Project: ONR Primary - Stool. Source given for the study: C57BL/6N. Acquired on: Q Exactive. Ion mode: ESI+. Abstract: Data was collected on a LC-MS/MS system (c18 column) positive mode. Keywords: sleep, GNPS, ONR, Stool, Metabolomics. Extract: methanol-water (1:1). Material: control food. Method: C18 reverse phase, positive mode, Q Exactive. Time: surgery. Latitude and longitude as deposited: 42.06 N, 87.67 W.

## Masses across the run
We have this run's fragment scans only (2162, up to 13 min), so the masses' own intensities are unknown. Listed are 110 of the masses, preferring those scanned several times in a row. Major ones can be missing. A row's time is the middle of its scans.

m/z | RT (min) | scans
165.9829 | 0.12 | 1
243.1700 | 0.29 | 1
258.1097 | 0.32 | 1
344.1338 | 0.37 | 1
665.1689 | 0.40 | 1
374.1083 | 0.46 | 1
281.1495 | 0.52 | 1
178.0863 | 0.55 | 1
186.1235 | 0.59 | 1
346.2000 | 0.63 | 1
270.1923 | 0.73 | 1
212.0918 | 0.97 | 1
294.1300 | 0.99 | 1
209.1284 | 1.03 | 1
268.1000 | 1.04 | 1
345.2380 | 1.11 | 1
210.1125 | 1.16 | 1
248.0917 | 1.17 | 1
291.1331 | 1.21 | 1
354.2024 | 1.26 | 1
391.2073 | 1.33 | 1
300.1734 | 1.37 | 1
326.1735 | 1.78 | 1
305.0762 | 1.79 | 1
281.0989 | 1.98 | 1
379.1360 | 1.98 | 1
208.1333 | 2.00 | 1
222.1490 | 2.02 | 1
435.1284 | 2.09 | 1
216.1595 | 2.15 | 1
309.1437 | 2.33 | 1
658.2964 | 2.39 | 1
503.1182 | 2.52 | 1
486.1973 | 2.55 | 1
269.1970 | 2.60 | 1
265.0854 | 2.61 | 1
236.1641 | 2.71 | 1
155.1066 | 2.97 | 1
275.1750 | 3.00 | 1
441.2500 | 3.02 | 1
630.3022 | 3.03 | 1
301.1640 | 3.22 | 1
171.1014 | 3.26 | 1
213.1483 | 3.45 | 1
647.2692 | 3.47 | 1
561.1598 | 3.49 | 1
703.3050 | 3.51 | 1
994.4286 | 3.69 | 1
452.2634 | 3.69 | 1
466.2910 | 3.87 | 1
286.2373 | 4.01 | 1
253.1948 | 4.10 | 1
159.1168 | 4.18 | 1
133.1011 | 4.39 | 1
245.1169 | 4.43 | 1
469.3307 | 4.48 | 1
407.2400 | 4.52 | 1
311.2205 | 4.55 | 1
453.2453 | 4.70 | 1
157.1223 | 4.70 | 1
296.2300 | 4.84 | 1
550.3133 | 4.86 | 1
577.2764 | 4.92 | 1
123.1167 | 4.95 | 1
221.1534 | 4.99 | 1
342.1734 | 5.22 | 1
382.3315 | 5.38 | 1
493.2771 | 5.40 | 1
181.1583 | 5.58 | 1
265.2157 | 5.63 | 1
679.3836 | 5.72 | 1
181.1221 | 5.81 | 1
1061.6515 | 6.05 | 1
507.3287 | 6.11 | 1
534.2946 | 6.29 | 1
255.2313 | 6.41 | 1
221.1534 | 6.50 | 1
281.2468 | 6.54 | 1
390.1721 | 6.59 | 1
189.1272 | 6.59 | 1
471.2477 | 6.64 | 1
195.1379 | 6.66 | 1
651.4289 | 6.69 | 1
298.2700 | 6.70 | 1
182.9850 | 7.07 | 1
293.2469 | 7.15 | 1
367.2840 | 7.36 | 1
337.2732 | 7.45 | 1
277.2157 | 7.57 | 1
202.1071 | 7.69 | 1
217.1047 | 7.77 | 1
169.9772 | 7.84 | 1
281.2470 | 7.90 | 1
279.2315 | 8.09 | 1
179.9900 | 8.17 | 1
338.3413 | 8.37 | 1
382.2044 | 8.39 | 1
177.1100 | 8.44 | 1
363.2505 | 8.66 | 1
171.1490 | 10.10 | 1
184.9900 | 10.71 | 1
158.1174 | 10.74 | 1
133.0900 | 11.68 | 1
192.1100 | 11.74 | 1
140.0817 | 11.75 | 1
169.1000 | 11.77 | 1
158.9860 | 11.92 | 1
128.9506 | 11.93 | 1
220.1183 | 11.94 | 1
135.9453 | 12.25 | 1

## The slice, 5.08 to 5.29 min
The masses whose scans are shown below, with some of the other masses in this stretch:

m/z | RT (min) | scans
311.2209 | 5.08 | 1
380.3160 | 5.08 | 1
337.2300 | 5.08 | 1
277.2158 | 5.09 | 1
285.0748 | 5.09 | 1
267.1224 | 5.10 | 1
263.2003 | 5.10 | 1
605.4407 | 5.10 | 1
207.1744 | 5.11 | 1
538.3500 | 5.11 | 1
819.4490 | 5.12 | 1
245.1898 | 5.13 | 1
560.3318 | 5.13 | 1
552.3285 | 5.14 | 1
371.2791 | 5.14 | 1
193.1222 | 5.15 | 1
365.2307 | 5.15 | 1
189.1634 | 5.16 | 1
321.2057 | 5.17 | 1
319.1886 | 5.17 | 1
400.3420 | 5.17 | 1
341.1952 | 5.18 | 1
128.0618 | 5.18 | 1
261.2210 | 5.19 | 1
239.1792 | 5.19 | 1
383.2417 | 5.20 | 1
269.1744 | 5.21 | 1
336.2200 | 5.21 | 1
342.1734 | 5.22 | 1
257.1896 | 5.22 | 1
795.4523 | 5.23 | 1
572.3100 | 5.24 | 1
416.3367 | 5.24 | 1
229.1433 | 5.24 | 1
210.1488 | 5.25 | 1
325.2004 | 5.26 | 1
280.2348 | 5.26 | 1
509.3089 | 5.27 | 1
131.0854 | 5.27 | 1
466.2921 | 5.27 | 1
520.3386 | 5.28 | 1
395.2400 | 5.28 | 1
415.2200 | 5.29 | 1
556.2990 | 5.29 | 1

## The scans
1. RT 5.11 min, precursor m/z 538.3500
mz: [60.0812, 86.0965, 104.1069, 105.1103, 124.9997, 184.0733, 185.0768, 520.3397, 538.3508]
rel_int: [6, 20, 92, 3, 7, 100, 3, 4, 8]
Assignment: Lipid LPC 18:1;O (C26H52NO8P, [M+H]+); chains and positions are not fixed. Confidence 0.91.
Assigned peaks:
- 60.0812 C3H10N+
- 86.0965 C5H12N+
- 104.1069 C5H14NO+
- 124.9997 C2H6O4P+
- 184.0733 C5H15NO4P+
- 520.3397 C26H51NO7P+ loss of H2O
- 538.3508 precursor

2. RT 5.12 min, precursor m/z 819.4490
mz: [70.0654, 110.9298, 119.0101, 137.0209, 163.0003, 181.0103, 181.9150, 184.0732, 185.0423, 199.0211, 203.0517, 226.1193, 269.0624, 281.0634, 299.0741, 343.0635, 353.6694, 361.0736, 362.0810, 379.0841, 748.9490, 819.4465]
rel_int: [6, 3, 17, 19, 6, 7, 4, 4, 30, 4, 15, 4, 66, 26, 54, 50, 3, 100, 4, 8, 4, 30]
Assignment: C42H68NaO14+; most likely C42H68O14 as [M+Na]+. No structure assigned. Confidence 0.99.
Possible structures for C42H68O14 [M+Na]+ (probability):
- Soyasaponin III, CC1(C)CC(O)C2(C)CCC3(C)C(=CCC4C5(C)CCC(OC6OC(C(=O)O)C(O)C(O)C6OC6OC(CO)C(O)C(O)C6O)C(C)(CO)C5CCC43C)C2C1: 0.47
- CC1(C)CCC2(CO)C(O)CC3(C)C(=CCC4C5(C)CCC(OC6OC(C(=O)O)C(O)C(O)C6OC6OC(CO)C(O)C(O)C6O)C(C)(C)C5CCC43C)C2C1: 0.05
- CC1(C)CCC2(C(=O)O)CCC3(C)C(CCC4C5(C)CCCC(C)(OC6OC(C(=O)O)C(O)C(O)C6OC6OC(CO)C(O)C(O)C6O)C5CCC43C)C2(C)C1: 0.04
- not listed: 0.44
Assigned peaks:
- 119.0101 C5H4NaO2+
- 137.0209 C5H6NaO3+
- 163.0003 C6H4NaO4+
- 181.0103 C6H6NaO5+
- 185.0423 C6H10NaO5+
- 199.0211 C6H8NaO6+
- 203.0517 C6H12NaO6+
- 269.0624 C10H14NaO7+
- 281.0634 C11H14NaO7+
- 299.0741 C11H16NaO8+
- 343.0635 C12H16NaO10+
- 361.0736 C12H18NaO11+
- 379.0841 C12H20NaO12+
- 819.4465 precursor

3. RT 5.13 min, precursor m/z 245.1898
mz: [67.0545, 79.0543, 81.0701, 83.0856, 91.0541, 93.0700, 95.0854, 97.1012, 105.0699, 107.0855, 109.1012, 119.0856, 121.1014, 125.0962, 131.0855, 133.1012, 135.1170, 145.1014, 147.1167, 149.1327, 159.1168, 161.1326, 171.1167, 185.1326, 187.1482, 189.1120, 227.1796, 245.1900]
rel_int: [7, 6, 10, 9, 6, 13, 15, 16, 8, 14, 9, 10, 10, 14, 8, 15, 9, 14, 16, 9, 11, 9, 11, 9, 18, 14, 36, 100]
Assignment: Composition C17H25O+; not identified further. Confidence 1.00.
Assigned peaks:
- 67.0545 C5H7+
- 79.0543 C6H7+
- 81.0701 C6H9+
- 83.0856 C6H11+
- 91.0541 C7H7+
- 93.0700 C7H9+
- 95.0854 C7H11+
- 97.1012 C7H13+
- 105.0699 C8H9+
- 107.0855 C8H11+
- 109.1012 C8H13+
- 119.0856 C9H11+
- 121.1014 C9H13+
- 125.0962 C8H13O+
- 131.0855 C10H11+
- 133.1012 C10H13+
- 135.1170 C10H15+
- 145.1014 C11H13+
- 147.1167 C11H15+ loss of C6H10O
- 149.1327 C11H17+ loss of C6H8O
- 159.1168 C12H15+ loss of C5H10O
- 161.1326 C12H17+ loss of C5H8O
- 171.1167 C13H15+ loss of C4H10O
- 185.1326 C14H17+ loss of C3H8O
- 187.1482 C14H19+ loss of C3H6O
- 227.1796 C17H23+ loss of H2O
- 245.1900 precursor

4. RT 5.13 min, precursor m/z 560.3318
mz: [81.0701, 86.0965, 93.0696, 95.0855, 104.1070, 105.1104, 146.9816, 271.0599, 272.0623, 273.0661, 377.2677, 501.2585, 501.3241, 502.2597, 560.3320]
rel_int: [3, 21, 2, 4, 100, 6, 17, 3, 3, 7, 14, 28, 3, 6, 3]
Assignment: Appears at about the same time as scan 1, and together they fit one molecule, C26H52NO8P, as [M+H]+ there and [M+Na]+ here. Likely the lipid LPC 18:1;O (C26H52NO8P, [M+Na]+). Confidence 0.86.
Assigned peaks:
- 86.0965 C5H12N+
- 104.1070 C5H14NO+
- 146.9816 C2H5NaO4P+
- 377.2677 C23H37O4+
- 501.2585 C23H43NaO8P+ loss of C3H9N
- 560.3320 precursor

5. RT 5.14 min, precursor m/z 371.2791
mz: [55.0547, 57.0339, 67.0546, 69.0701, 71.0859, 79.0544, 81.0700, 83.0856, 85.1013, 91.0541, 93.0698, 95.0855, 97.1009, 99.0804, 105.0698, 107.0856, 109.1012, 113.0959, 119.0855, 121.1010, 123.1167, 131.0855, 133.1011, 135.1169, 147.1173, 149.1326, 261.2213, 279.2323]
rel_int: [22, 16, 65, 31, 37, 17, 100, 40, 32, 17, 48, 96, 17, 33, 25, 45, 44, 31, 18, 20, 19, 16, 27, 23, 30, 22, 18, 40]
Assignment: C21H39O5+; most likely C21H38O5 as [M+H]+. No structure assigned. Confidence 0.72.
Assigned peaks:
- 55.0547 C4H7+
- 57.0339 C3H5O+
- 67.0546 C5H7+
- 69.0701 C5H9+
- 71.0859 C5H11+
- 79.0544 C6H7+
- 81.0700 C6H9+
- 83.0856 C6H11+
- 85.1013 C6H13+
- 91.0541 C7H7+
- 93.0698 C7H9+
- 95.0855 C7H11+
- 97.1009 C7H13+
- 99.0804 C6H11O+
- 105.0698 C8H9+
- 107.0856 C8H11+
- 109.1012 C8H13+
- 113.0959 C7H13O+
- 119.0855 C9H11+
- 121.1010 C9H13+
- 123.1167 C9H15+
- 131.0855 C10H11+
- 133.1011 C10H13+
- 135.1169 C10H15+
- 147.1173 C11H15+
- 149.1326 C11H17+
- 261.2213 C18H29O+
- 279.2323 C18H31O2+ loss of C3H8O3

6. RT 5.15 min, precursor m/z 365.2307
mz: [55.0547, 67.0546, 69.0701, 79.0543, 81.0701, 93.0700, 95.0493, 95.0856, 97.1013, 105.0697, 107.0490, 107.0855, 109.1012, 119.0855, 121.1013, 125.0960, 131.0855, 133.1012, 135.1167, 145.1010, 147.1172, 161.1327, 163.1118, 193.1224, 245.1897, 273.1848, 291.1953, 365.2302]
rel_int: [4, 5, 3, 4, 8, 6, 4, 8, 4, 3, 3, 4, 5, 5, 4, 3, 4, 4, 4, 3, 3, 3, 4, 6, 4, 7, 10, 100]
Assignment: Composition C21H33O5+; not identified further. Confidence 0.97.
Assigned peaks:
- 55.0547 C4H7+
- 67.0546 C5H7+
- 69.0701 C5H9+
- 79.0543 C6H7+
- 81.0701 C6H9+
- 93.0700 C7H9+
- 95.0493 C6H7O+
- 95.0856 C7H11+
- 97.1013 C7H13+
- 105.0697 C8H9+
- 107.0490 C7H7O+
- 107.0855 C8H11+
- 109.1012 C8H13+
- 119.0855 C9H11+
- 121.1013 C9H13+
- 125.0960 C8H13O+
- 131.0855 C10H11+
- 133.1012 C10H13+
- 135.1167 C10H15+
- 145.1010 C11H13+
- 147.1172 C11H15+
- 161.1327 C12H17+
- 163.1118 C11H15O+
- 193.1224 C12H17O2+
- 245.1897 C17H25O+
- 273.1848 C18H25O2+ loss of C3H8O3
- 291.1953 C18H27O3+ loss of C3H6O2
- 365.2302 precursor

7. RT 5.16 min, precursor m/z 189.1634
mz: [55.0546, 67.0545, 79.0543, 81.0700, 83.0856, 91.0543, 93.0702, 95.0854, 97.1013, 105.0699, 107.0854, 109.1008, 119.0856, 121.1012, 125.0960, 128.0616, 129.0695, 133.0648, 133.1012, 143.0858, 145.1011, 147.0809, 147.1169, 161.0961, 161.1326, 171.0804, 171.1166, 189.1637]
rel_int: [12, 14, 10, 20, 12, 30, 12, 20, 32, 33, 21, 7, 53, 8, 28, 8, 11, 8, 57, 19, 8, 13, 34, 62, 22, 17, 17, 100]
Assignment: Composition C14H21+; not identified further. Confidence 1.00.
Assigned peaks:
- 55.0546 C4H7+
- 67.0545 C5H7+
- 79.0543 C6H7+
- 81.0700 C6H9+
- 83.0856 C6H11+
- 91.0543 C7H7+ loss of C7H14
- 93.0702 C7H9+ loss of C7H12
- 95.0854 C7H11+ loss of C7H10
- 97.1013 C7H13+ loss of C7H8
- 105.0699 C8H9+ loss of C6H12
- 107.0854 C8H11+ loss of C6H10
- 109.1008 C8H13+ loss of C6H8
- 119.0856 C9H11+ loss of C5H10
- 121.1012 C9H13+ loss of C5H8
- 133.1012 C10H13+ loss of C4H8
- 145.1011 C11H13+ loss of C3H8
- 147.1169 C11H15+ loss of C3H6
- 161.1326 C12H17+ loss of C2H4
- 189.1637 precursor

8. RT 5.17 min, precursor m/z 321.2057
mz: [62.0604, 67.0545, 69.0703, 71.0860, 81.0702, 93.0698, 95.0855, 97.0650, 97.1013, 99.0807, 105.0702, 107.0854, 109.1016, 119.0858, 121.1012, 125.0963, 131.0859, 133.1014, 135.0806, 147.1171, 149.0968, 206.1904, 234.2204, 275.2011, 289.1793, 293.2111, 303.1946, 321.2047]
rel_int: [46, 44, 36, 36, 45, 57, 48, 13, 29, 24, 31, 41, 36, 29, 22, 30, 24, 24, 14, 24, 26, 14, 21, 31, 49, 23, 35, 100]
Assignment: Composition C19H29O4+; not identified further. Confidence 0.99.
Assigned peaks:
- 67.0545 C5H7+
- 69.0703 C5H9+
- 71.0860 C5H11+
- 81.0702 C6H9+
- 93.0698 C7H9+
- 95.0855 C7H11+
- 97.0650 C6H9O+
- 97.1013 C7H13+
- 99.0807 C6H11O+
- 105.0702 C8H9+
- 107.0854 C8H11+
- 109.1016 C8H13+
- 119.0858 C9H11+
- 121.1012 C9H13+
- 125.0963 C8H13O+
- 131.0859 C10H11+
- 133.1014 C10H13+
- 135.0806 C9H11O+
- 147.1171 C11H15+
- 149.0968 C10H13O+
- 275.2011 C18H27O2+ loss of CH2O2
- 289.1793 C18H25O3+ loss of CH4O
- 293.2111 C18H29O3+ loss of CO
- 303.1946 C19H27O3+ loss of H2O
- 321.2047 precursor

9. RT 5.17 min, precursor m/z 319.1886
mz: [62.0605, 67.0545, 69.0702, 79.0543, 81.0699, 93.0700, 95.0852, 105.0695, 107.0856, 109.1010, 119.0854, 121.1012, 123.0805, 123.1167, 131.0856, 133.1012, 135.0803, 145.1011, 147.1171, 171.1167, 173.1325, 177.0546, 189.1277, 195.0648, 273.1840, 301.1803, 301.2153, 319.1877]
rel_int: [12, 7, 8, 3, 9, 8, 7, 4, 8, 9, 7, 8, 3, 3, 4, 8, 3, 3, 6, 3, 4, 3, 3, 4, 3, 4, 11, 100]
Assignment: Losses from the precursor: CH2O2 to 273.1840. Low-mass fragments fit 173.1325 C13H17+, 171.1167 C13H15+, 147.1171 C11H15+, 145.1011 C11H13+, 135.0803 C9H11O+, 133.1012 C10H13+, 131.0856 C10H11+, 123.1167 C9H15+, 123.0805 C8H11O+, 121.1012 C9H13+, 119.0854 C9H11+, 109.1010 C8H13+, 107.0856 C8H11+, 105.0695 C8H9+, 95.0852 C7H11+, 93.0700 C7H9+, 81.0699 C6H9+, 79.0543 C6H7+, 69.0702 C5H9+, 67.0545 C5H7+, 62.0605 C2H8NO+. Formula: undetermined. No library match.

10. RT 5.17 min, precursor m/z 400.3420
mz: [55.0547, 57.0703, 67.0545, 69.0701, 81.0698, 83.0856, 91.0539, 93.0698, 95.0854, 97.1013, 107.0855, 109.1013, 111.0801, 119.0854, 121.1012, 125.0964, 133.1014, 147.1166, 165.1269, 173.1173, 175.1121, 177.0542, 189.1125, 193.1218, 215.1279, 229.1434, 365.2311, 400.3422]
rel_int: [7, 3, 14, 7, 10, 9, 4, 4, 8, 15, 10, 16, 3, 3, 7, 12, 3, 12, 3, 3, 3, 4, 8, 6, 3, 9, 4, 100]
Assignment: Ion formula probably C23H46NO4+. Confidence 0.80.
Assigned peaks:
- 55.0547 C4H7+
- 57.0703 C4H9+
- 67.0545 C5H7+
- 69.0701 C5H9+
- 81.0698 C6H9+
- 83.0856 C6H11+
- 91.0539 C7H7+
- 93.0698 C7H9+
- 95.0854 C7H11+
- 97.1013 C7H13+
- 107.0855 C8H11+
- 109.1013 C8H13+
- 111.0801 C7H11O+
- 119.0854 C9H11+
- 121.1012 C9H13+
- 125.0964 C8H13O+
- 133.1014 C10H13+
- 147.1166 C11H15+
- 165.1269 C11H17O+
- 173.1173 C9H17O3+
- 175.1121 C12H15O+
- 189.1125 C9H17O4+
- 193.1218 C12H17O2+
- 215.1279 C11H19O4+
- 229.1434 C12H21O4+
- 400.3422 precursor

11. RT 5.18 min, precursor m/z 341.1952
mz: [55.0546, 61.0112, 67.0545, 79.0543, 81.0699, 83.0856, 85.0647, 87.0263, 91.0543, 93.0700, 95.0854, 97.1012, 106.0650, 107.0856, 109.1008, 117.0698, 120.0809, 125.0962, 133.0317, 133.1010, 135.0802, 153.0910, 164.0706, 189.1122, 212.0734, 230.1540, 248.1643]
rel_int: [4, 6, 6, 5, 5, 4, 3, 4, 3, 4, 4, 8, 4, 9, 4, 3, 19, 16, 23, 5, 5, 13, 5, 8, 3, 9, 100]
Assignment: Low-mass fragments fit 125.0962 C8H13O+, 120.0809 C8H10N+, 107.0856 C8H11+, 97.1012 C7H13+, 81.0699 C6H9+, 79.0543 C6H7+, 67.0545 C5H7+. Formula: undetermined. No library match.

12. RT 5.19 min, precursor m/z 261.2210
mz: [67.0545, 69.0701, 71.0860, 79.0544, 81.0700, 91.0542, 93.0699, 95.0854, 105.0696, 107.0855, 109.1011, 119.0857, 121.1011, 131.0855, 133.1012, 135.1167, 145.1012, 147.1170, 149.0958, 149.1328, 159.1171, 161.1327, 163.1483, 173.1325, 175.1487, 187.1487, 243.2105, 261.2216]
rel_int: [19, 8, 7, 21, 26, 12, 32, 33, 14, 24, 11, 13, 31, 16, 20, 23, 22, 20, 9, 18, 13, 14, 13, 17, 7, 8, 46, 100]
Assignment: Composition C18H29O+; not identified further. Confidence 1.00. Likely class: Fatty Acyls.
Assigned peaks:
- 67.0545 C5H7+
- 69.0701 C5H9+
- 71.0860 C5H11+
- 79.0544 C6H7+
- 81.0700 C6H9+
- 91.0542 C7H7+
- 93.0699 C7H9+
- 95.0854 C7H11+
- 105.0696 C8H9+
- 107.0855 C8H11+
- 109.1011 C8H13+
- 119.0857 C9H11+
- 121.1011 C9H13+
- 131.0855 C10H11+
- 133.1012 C10H13+
- 135.1167 C10H15+
- 145.1012 C11H13+
- 147.1170 C11H15+
- 149.0958 C10H13O+
- 149.1328 C11H17+
- 159.1171 C12H15+
- 161.1327 C12H17+
- 163.1483 C12H19+ loss of C6H10O
- 173.1325 C13H17+ loss of C5H12O
- 175.1487 C13H19+ loss of C5H10O
- 187.1487 C14H19+ loss of C4H10O
- 243.2105 C18H27+ loss of H2O
- 261.2216 precursor

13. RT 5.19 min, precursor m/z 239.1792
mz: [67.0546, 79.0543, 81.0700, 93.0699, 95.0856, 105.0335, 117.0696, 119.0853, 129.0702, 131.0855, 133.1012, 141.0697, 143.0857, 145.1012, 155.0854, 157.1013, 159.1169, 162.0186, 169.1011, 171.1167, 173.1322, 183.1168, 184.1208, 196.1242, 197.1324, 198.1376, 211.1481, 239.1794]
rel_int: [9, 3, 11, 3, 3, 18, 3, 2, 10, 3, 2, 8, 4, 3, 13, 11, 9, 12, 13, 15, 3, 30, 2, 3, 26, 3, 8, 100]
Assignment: Composition C18H23+; not identified further. Confidence 0.98.
Assigned peaks:
- 67.0546 C5H7+
- 79.0543 C6H7+
- 81.0700 C6H9+
- 93.0699 C7H9+
- 95.0856 C7H11+
- 117.0696 C9H9+
- 119.0853 C9H11+
- 129.0702 C10H9+
- 131.0855 C10H11+
- 133.1012 C10H13+
- 141.0697 C11H9+ loss of C7H14
- 143.0857 C11H11+ loss of C7H12
- 145.1012 C11H13+ loss of C7H10
- 155.0854 C12H11+ loss of C6H12
- 157.1013 C12H13+ loss of C6H10
- 159.1169 C12H15+ loss of C6H8
- 169.1011 C13H13+ loss of C5H10
- 171.1167 C13H15+ loss of C5H8
- 173.1322 C13H17+ loss of C5H6
- 183.1168 C14H15+ loss of C4H8
- 197.1324 C15H17+ loss of C3H6
- 211.1481 C16H19+ loss of C2H4
- 239.1794 precursor

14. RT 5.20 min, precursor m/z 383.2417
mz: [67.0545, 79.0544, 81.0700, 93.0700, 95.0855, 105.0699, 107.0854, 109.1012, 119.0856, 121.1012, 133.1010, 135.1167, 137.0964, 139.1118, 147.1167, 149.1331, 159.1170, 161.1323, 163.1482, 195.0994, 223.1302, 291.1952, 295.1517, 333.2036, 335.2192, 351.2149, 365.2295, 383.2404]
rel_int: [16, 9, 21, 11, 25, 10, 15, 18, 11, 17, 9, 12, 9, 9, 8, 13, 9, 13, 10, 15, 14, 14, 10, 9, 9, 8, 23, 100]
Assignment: Ion formula probably C21H35O6+. Another ion of the same compound would help confirm this. Confidence 0.82.
Assigned peaks:
- 67.0545 C5H7+
- 79.0544 C6H7+
- 81.0700 C6H9+
- 93.0700 C7H9+
- 95.0855 C7H11+
- 105.0699 C8H9+
- 107.0854 C8H11+
- 109.1012 C8H13+
- 119.0856 C9H11+
- 121.1012 C9H13+
- 133.1010 C10H13+
- 135.1167 C10H15+
- 137.0964 C9H13O+
- 139.1118 C9H15O+
- 147.1167 C11H15+
- 149.1331 C11H17+
- 159.1170 C12H15+
- 161.1323 C12H17+
- 163.1482 C12H19+
- 291.1952 C18H27O3+ loss of C3H8O3
- 383.2404 precursor

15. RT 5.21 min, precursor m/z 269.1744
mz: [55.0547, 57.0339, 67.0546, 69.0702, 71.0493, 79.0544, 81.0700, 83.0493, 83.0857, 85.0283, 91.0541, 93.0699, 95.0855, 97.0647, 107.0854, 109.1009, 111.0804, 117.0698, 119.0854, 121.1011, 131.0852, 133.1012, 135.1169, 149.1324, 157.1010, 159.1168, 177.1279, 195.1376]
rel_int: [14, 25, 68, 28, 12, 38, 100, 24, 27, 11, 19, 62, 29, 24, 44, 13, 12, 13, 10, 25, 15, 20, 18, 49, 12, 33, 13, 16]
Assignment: Composition C15H25O4+; not identified further. Confidence 1.00.
Assigned peaks:
- 55.0547 C4H7+
- 57.0339 C3H5O+
- 67.0546 C5H7+
- 69.0702 C5H9+
- 71.0493 C4H7O+
- 79.0544 C6H7+
- 81.0700 C6H9+
- 83.0493 C5H7O+
- 83.0857 C6H11+
- 85.0283 C4H5O2+
- 91.0541 C7H7+
- 93.0699 C7H9+
- 95.0855 C7H11+
- 97.0647 C6H9O+
- 107.0854 C8H11+
- 109.1009 C8H13+
- 111.0804 C7H11O+
- 117.0698 C9H9+
- 119.0854 C9H11+
- 121.1011 C9H13+
- 131.0852 C10H11+
- 133.1012 C10H13+
- 135.1169 C10H15+
- 149.1324 C11H17+
- 157.1010 C12H13+
- 159.1168 C12H15+
- 177.1279 C12H17O+ loss of C3H8O3
- 195.1376 C12H19O2+ loss of C3H6O2

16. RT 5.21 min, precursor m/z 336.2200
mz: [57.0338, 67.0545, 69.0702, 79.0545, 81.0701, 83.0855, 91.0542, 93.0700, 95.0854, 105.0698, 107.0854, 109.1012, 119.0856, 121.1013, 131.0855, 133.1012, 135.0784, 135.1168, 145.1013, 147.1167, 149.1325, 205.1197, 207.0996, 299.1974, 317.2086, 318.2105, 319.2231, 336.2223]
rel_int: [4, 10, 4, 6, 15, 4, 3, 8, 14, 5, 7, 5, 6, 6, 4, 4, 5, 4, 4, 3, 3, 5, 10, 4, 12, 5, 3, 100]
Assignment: Low-mass fragments fit 149.1325 C11H17+, 147.1167 C11H15+, 145.1013 C11H13+, 135.1168 C10H15+, 133.1012 C10H13+, 131.0855 C10H11+, 121.1013 C9H13+, 119.0856 C9H11+, 109.1012 C8H13+, 107.0854 C8H11+, 105.0698 C8H9+, 95.0854 C7H11+, 93.0700 C7H9+, 91.0542 C7H7+, 83.0855 C6H11+, 81.0701 C6H9+, 79.0545 C6H7+, 69.0702 C5H9+, 67.0545 C5H7+, 57.0338 C3H5O+. Formula: undetermined. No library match.

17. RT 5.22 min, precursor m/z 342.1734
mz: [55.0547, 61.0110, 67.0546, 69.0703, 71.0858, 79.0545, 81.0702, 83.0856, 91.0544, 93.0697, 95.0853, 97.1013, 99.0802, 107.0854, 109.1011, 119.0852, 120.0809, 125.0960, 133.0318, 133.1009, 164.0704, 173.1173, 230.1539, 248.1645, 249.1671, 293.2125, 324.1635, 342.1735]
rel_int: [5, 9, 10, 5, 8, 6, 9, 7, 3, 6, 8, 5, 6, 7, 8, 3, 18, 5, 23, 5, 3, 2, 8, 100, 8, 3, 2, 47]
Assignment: Ion formula probably C17H28NO4S+. Confidence 0.59.
Assigned peaks:
- 55.0547 C4H7+
- 61.0110 C2H5S+
- 67.0546 C5H7+
- 69.0703 C5H9+
- 71.0858 C5H11+
- 79.0545 C6H7+
- 81.0702 C6H9+
- 83.0856 C6H11+
- 93.0697 C7H9+
- 95.0853 C7H11+
- 97.1013 C7H13+
- 99.0802 C6H11O+
- 107.0854 C8H11+
- 109.1011 C8H13+
- 120.0809 C8H10N+
- 125.0960 C8H13O+
- 133.0318 C5H9O2S+
- 133.1009 C10H13+
- 230.1539 C15H20NO+
- 248.1645 C15H22NO2+ loss of C2H6O2S
- 342.1735 precursor

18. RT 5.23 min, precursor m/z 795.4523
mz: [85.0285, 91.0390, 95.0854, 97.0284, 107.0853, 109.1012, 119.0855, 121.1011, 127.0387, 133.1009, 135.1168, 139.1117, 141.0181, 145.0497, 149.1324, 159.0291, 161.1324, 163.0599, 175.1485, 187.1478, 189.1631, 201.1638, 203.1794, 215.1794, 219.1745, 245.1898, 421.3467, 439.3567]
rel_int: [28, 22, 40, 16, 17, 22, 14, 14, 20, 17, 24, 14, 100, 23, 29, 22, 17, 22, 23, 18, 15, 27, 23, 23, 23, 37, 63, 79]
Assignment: C42H67O14+; most likely C42H66O14 as [M+H]+. No structure assigned. Confidence 0.87. Likely class: Prenol lipids.
Possible structures for C42H66O14 [M+H]+ (probability):
- CC1(C)CC(=O)C2(C)CCC3(C)C(=CCC4C5(C)CCC(OC6OC(C(=O)O)C(O)C(O)C6OC6OC(CO)C(O)C(O)C6O)C(C)(CO)C5CCC43C)C2C1: 0.14
- not listed: 0.86
Assigned peaks:
- 85.0285 C4H5O2+
- 91.0390 C3H7O3+
- 95.0854 C7H11+
- 97.0284 C5H5O2+
- 107.0853 C8H11+
- 109.1012 C8H13+
- 119.0855 C9H11+
- 121.1011 C9H13+
- 127.0387 C6H7O3+
- 133.1009 C10H13+
- 135.1168 C10H15+
- 139.1117 C9H15O+
- 141.0181 C6H5O4+
- 145.0497 C6H9O4+
- 149.1324 C11H17+
- 159.0291 C6H7O5+
- 161.1324 C12H17+
- 163.0599 C6H11O5+
- 175.1485 C13H19+
- 187.1478 C14H19+
- 189.1631 C14H21+
- 201.1638 C15H21+
- 203.1794 C15H23+
- 215.1794 C16H23+
- 219.1745 C15H23O+
- 245.1898 C17H25O+
- 421.3467 C30H45O+
- 439.3567 C30H47O2+

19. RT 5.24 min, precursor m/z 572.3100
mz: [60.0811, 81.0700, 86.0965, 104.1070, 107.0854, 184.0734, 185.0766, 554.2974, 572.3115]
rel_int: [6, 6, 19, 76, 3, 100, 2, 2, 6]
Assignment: Low-mass fragments fit 104.1070 C5H14NO+, 86.0965 C5H12N+, 81.0700 C6H9+, 60.0811 C3H10N+. Formula: undetermined. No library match.

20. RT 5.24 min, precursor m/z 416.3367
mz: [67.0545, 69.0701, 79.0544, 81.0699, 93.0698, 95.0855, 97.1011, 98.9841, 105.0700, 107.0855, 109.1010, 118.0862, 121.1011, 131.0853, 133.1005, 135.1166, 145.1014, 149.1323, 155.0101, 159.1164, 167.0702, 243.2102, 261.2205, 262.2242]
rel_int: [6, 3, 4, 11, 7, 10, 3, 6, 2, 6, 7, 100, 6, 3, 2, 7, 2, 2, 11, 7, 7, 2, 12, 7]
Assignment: Composition C23H46NO5+; not identified further. This scan alone may not settle the call. Confidence 0.94.
Assigned peaks:
- 67.0545 C5H7+
- 81.0699 C6H9+
- 93.0698 C7H9+
- 95.0855 C7H11+
- 107.0855 C8H11+
- 109.1010 C8H13+
- 118.0862 C5H12NO2+
- 121.1011 C9H13+
- 135.1166 C10H15+
- 159.1164 C12H15+
- 167.0702 C9H11O3+

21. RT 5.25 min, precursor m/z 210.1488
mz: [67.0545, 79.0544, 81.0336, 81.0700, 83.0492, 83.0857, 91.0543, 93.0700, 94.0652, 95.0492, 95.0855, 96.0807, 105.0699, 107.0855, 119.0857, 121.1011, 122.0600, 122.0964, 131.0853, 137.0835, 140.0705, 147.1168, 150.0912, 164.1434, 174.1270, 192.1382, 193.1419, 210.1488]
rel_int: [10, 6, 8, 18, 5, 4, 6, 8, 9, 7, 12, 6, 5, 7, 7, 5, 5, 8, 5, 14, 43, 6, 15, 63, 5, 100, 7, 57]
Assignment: C12H20NO2+; most likely C12H19NO2 as [M+H]+. No structure assigned. Confidence 0.82.
Assigned peaks:
- 67.0545 C5H7+
- 79.0544 C6H7+
- 81.0336 C5H5O+
- 81.0700 C6H9+
- 83.0492 C5H7O+
- 83.0857 C6H11+
- 91.0543 C7H7+
- 93.0700 C7H9+
- 94.0652 C6H8N+
- 95.0492 C6H7O+
- 95.0855 C7H11+
- 96.0807 C6H10N+
- 105.0699 C8H9+
- 107.0855 C8H11+
- 119.0857 C9H11+ loss of C3H9NO2
- 121.1011 C9H13+ loss of C3H7NO2
- 122.0600 C7H8NO+ loss of C5H12O
- 122.0964 C8H12N+ loss of C4H8O2
- 131.0853 C10H11+
- 137.0835 C8H11NO+•
- 140.0705 C7H10NO2+ loss of C5H10
- 147.1168 C11H15+ loss of CH5NO2
- 150.0912 C9H12NO+ loss of C3H8O
- 164.1434 C11H18N+ loss of CH2O2
- 174.1270 C12H16N+ loss of 2 H2O
- 192.1382 C12H18NO+ loss of H2O
- 210.1488 precursor

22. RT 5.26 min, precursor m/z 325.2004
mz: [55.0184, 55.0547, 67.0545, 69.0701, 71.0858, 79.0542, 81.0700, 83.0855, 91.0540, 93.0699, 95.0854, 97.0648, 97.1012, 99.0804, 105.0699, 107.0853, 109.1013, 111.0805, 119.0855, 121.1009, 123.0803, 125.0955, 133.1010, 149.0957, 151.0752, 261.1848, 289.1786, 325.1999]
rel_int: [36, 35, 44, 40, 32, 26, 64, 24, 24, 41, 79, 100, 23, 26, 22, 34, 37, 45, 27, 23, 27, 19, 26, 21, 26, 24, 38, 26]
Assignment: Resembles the [M+H-H2O]+ spectrum of FA 18:3;O2 (m/z 293.2111); the precursor differs by +O2. Ion formula C18H29O5+. Likely change: two more oxygens. The formula is firmer than the structure.
Assigned peaks:
- 55.0184 C3H3O+
- 55.0547 C4H7+
- 67.0545 C5H7+
- 69.0701 C5H9+
- 79.0542 C6H7+
- 81.0700 C6H9+
- 83.0855 C6H11+
- 91.0540 C7H7+
- 93.0699 C7H9+
- 95.0854 C7H11+
- 97.0648 C6H9O+
- 97.1012 C7H13+
- 105.0699 C8H9+
- 107.0853 C8H11+
- 109.1013 C8H13+
- 111.0805 C7H11O+
- 119.0855 C9H11+
- 121.1009 C9H13+
- 123.0803 C8H11O+
- 125.0955 C8H13O+
- 133.1010 C10H13+
- 149.0957 C10H13O+
- 151.0752 C9H11O2+
- 325.1999 precursor

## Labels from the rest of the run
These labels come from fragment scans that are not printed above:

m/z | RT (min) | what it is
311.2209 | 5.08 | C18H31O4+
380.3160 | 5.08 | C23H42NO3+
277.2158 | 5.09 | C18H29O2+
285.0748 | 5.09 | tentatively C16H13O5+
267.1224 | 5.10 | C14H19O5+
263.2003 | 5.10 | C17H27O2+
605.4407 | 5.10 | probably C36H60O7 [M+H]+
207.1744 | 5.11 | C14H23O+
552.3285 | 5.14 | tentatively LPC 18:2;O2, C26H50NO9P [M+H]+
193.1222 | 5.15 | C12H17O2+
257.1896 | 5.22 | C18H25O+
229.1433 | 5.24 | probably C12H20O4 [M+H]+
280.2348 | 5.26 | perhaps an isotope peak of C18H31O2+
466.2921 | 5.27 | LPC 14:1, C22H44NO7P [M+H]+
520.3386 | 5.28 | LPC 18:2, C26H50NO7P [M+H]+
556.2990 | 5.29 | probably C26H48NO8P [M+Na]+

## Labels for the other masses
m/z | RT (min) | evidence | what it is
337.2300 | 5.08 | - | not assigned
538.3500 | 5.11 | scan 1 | LPC 18:1;O, C26H52NO8P [M+H]+
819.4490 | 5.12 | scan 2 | probably C42H68O14 [M+Na]+
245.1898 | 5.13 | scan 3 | C17H25O+
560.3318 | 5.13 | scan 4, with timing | probably [M+Na]+ of the molecule that gives 538.3500 (LPC 18:1;O)
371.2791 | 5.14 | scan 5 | probably C21H38O5 [M+H]+
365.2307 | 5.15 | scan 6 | C21H33O5+
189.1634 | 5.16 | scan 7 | C14H21+
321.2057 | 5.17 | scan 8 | C19H29O4+
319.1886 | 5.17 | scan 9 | not assigned
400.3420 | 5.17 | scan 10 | tentatively C23H46NO4+
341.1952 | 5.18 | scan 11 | not assigned
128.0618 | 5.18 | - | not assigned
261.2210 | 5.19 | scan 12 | C18H29O+
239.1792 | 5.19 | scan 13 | C18H23+
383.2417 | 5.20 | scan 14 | tentatively C21H35O6+
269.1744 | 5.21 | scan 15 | C15H25O4+
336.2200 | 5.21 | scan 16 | not assigned
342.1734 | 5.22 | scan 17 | tentatively C17H28NO4S+
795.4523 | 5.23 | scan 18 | probably C42H66O14 [M+H]+
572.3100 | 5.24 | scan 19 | not assigned
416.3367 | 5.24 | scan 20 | probably C23H46NO5+
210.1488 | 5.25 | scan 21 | probably C12H19NO2 [M+H]+
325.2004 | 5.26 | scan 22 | C18H29O5+
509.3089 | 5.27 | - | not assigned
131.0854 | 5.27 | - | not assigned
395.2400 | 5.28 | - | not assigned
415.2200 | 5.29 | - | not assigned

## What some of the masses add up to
- At 5.11 min, 2 masses probably come from one molecule, LPC 18:1;O (C26H52NO8P): 538.3500 [M+H]+ and 560.3318 [M+Na]+.